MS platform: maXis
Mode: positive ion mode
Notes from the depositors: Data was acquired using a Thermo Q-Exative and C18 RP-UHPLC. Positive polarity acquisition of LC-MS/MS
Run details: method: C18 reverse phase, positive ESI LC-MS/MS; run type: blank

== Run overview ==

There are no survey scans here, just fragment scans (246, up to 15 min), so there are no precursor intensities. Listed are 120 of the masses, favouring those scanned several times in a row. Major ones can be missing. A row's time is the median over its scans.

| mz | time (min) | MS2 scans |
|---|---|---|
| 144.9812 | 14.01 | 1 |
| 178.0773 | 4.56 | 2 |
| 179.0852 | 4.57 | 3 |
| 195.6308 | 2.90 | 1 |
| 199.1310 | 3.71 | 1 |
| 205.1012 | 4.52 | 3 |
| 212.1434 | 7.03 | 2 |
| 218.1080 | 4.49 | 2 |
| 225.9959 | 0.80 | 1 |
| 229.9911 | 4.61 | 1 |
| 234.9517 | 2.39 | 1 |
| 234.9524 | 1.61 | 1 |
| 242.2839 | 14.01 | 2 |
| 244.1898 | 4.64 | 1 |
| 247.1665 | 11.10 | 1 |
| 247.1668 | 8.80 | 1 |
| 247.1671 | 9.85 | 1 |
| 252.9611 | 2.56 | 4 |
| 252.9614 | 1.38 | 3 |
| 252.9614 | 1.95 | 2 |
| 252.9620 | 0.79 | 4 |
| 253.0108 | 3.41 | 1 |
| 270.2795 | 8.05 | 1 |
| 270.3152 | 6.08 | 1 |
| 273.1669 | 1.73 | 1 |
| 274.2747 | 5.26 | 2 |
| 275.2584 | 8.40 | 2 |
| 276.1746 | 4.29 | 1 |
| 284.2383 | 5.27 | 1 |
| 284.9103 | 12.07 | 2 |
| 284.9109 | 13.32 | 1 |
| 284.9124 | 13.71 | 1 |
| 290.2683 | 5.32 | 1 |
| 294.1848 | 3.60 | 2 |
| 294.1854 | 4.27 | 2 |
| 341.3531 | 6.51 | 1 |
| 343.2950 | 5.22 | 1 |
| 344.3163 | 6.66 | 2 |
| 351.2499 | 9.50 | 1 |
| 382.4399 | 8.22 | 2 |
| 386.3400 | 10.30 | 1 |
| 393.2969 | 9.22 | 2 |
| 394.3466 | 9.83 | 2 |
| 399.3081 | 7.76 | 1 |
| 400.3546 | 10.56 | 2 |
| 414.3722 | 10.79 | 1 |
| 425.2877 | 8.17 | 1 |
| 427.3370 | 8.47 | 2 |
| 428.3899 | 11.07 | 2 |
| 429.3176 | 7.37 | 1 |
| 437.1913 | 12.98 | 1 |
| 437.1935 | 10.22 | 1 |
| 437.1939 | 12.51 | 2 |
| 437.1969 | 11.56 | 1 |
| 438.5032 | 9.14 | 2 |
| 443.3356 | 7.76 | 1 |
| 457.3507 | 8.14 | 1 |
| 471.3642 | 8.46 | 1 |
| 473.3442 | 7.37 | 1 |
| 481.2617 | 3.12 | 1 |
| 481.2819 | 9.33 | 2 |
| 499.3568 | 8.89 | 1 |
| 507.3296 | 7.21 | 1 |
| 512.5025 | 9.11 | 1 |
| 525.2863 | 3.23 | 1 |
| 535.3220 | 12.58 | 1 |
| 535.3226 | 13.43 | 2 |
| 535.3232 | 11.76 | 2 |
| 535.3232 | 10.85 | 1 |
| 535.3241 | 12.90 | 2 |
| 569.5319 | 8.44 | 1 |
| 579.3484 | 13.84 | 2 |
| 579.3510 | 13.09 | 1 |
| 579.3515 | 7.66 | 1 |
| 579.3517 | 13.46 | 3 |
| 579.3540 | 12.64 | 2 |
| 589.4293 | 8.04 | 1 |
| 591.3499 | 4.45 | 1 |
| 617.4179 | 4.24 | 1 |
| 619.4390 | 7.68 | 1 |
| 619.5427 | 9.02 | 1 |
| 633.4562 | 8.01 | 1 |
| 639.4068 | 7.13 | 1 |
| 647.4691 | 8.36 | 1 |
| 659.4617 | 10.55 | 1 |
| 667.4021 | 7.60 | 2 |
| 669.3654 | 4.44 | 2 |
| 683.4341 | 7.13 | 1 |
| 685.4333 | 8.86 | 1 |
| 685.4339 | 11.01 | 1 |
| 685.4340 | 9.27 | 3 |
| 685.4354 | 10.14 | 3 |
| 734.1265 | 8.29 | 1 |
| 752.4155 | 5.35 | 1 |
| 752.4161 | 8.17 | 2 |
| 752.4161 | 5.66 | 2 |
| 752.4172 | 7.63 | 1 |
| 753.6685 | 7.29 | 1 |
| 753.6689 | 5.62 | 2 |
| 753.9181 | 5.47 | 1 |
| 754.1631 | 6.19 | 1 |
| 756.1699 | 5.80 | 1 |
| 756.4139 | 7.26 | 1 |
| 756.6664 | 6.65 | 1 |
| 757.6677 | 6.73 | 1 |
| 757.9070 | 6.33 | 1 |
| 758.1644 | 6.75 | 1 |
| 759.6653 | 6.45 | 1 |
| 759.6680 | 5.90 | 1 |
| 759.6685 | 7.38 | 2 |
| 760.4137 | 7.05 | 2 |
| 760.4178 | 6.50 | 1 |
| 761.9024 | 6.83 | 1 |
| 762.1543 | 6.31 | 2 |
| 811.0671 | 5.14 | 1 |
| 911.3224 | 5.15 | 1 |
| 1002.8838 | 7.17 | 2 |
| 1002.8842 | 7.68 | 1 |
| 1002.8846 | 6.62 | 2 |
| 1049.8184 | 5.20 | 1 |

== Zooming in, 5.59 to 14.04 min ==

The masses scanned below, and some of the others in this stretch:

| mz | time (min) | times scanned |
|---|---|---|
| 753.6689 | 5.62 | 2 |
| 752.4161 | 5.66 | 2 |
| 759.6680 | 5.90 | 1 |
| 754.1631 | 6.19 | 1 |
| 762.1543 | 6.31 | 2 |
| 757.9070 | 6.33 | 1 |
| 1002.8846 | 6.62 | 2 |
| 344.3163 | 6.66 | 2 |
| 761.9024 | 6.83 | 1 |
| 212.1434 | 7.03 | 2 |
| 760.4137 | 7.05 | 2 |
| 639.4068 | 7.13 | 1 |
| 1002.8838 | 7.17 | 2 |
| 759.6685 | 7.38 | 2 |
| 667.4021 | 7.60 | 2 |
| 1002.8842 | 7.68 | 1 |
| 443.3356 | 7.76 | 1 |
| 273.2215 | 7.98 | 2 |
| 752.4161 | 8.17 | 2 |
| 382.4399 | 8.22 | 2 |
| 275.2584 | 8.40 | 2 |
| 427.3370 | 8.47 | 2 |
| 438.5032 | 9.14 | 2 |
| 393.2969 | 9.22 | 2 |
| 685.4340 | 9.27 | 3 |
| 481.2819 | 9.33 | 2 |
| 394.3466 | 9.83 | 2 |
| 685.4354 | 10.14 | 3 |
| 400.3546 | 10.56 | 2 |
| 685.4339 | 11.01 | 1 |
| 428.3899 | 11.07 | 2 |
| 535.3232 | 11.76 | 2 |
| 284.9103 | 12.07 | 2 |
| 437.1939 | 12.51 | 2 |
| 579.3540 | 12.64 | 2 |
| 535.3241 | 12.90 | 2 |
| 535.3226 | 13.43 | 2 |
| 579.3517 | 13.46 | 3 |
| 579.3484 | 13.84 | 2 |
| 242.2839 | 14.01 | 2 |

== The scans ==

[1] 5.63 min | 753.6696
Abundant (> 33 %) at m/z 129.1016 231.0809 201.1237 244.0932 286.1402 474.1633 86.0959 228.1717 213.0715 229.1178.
Low-mass fragments fit 86.0959 C5H12N+. Commonly read as 86.0959 (leucine or isoleucine immonium), though other structures fit. Formula: undetermined. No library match.

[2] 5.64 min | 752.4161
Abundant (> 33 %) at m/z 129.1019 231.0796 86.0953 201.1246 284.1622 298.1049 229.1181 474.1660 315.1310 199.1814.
Low-mass fragments fit 86.0953 C5H12N+. Commonly read as 86.0953 (leucine or isoleucine immonium), though other structures fit. Formula: undetermined. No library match.

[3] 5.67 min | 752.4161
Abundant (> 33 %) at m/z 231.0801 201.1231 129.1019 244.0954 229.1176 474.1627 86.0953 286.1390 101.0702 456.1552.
Low-mass fragments fit 101.0702 C4H9N2O+, 86.0953 C5H12N+. Commonly read as 86.0953 (leucine or isoleucine immonium), though other structures fit. Formula: undetermined. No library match.

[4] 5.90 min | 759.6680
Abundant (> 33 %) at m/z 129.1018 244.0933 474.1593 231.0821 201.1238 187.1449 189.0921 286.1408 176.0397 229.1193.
Formula: undetermined. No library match.

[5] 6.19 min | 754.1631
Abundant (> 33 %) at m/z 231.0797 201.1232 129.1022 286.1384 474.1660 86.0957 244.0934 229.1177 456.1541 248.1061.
Low-mass fragments fit 86.0957 C5H12N+. Commonly read as 86.0957 (leucine or isoleucine immonium), though other structures fit. Formula: undetermined. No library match.

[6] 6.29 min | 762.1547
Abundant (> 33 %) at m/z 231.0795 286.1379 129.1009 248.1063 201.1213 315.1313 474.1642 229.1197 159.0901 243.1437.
Formula: undetermined. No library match.

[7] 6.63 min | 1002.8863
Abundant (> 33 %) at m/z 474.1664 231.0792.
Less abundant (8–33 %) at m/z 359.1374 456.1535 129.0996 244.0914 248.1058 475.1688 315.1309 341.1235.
Formula: undetermined. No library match.

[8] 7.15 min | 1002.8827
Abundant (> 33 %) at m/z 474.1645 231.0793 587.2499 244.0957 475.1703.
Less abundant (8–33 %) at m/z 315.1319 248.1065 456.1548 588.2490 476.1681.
Formula: undetermined. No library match.

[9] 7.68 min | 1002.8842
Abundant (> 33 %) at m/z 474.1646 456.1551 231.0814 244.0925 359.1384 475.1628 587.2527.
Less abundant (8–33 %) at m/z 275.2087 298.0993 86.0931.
Formula: undetermined. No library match.

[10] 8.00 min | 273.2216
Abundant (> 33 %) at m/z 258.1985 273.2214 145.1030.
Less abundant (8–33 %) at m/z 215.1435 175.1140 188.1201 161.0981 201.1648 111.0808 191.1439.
Ion formula C19H29O+; adduct and structure open.

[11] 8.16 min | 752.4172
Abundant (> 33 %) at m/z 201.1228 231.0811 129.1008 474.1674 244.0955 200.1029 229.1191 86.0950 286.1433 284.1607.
Low-mass fragments fit 86.0950 C5H12N+. Commonly read as 86.0950 (leucine or isoleucine immonium), though other structures fit. Formula: undetermined. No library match.

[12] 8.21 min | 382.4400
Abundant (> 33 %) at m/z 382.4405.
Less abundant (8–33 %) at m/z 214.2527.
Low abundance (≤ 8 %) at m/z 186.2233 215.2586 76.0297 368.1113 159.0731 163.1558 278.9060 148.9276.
Best ion formula, uncertain: C26H56N+.

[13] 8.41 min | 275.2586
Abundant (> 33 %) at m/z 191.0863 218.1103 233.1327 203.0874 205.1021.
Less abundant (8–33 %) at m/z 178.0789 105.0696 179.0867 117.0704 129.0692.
Formula: undetermined. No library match.

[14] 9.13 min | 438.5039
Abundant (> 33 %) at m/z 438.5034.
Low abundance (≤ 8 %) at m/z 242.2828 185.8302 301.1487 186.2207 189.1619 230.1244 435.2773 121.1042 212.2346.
Best ion formula, uncertain: C30H64N+.

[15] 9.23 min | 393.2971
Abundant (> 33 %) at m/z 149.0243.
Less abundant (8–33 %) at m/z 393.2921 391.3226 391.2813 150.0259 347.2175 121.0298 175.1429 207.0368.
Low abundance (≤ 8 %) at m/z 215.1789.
Formula: undetermined. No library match.

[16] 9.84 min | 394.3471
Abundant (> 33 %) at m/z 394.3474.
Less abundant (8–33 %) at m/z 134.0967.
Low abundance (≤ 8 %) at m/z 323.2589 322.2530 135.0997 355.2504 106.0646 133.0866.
[M+H]+ of C28H43N, probably DODPA, CC(C)(C)CC(C)(C)c1ccc(Nc2ccc(C(C)(C)CC(C)(C)C)cc2)cc1. Estimated probability 0.71. Class: Benzene and substituted derivatives.
Possible structures for C28H43N [M+H]+ (probability):
  DODPA, CC(C)(C)CC(C)(C)c1ccc(Nc2ccc(C(C)(C)CC(C)(C)C)cc2)cc1 (71%)
  CCCCCC(C)(C)c1ccc(Nc2ccc(C(C)(C)CCCCC)cc2)cc1 (12%)
  CCC(C)(C)C(C)(C)c1ccc(Nc2ccc(C(C)(C)C(C)(C)CC)cc2)cc1 (4%)
  something else (13%)
Assigned peaks:
  m/z 394.3474 precursor
  m/z 322.2530 C23H32N+ from *C(C)(C)c1ccc(Nc2ccc(C(C)(C)CC(C)(C)C)cc2)cc1
  m/z 134.0967 C9H12N+
  m/z 106.0646 C7H8N+

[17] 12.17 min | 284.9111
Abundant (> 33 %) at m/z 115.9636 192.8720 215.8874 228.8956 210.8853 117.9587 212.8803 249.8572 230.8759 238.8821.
Reads as inorganic or metal-containing ion. A better scan would help confirm this. Estimated probability 0.78.

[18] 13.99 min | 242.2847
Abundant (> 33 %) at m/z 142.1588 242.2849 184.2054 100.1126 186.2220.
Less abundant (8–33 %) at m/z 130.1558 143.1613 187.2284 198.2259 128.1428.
Ion formula C16H36N+; adduct and structure open. Estimated probability 0.98. Class: Organonitrogen compounds. A better scan would help confirm this.
Assigned peaks:
  m/z 242.2849 precursor
  m/z 186.2220 C12H28N+ (loss of C4H8)
  m/z 184.2054 C12H26N+ (loss of C4H10)
  m/z 142.1588 C9H20N+ (loss of C7H16)
  m/z 128.1428 C8H18N+ (loss of C8H18)
  m/z 100.1126 C6H14N+ (loss of C10H22)

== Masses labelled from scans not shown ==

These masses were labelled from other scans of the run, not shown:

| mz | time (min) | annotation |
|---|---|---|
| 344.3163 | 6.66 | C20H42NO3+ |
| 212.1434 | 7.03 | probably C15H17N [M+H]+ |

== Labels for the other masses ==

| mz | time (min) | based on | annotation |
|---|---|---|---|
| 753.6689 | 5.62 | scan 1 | unlabelled |
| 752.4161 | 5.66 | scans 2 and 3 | unlabelled |
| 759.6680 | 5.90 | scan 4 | unlabelled |
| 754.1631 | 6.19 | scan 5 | unlabelled |
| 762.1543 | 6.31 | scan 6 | unlabelled |
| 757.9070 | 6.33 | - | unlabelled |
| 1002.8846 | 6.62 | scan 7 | unlabelled |
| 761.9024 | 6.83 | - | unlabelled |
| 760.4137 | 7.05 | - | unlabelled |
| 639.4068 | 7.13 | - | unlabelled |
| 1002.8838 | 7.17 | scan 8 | unlabelled |
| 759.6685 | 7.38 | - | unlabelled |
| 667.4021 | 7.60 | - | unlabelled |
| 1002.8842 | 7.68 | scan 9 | unlabelled |
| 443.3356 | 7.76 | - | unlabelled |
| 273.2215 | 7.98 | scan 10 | probably C19H29O+ |
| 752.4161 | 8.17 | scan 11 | unlabelled |
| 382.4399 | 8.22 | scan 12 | tentatively C26H56N+ |
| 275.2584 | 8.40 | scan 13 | unlabelled |
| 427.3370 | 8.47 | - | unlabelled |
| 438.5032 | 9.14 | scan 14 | tentatively C30H64N+ |
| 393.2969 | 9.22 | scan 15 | unlabelled |
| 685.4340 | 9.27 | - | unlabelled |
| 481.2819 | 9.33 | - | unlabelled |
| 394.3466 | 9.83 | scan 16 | likely DODPA, C28H43N [M+H]+, usually a lab contaminant |
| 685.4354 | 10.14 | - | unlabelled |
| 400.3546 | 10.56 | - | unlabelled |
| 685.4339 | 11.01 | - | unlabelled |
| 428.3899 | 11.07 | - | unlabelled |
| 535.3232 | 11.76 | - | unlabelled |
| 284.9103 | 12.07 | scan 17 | probably an inorganic or metal-containing ion |
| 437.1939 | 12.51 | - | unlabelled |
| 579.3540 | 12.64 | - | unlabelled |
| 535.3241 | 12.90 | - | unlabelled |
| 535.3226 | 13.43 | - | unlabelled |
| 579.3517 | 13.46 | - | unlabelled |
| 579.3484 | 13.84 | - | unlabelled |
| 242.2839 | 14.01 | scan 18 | probably C16H36N+ |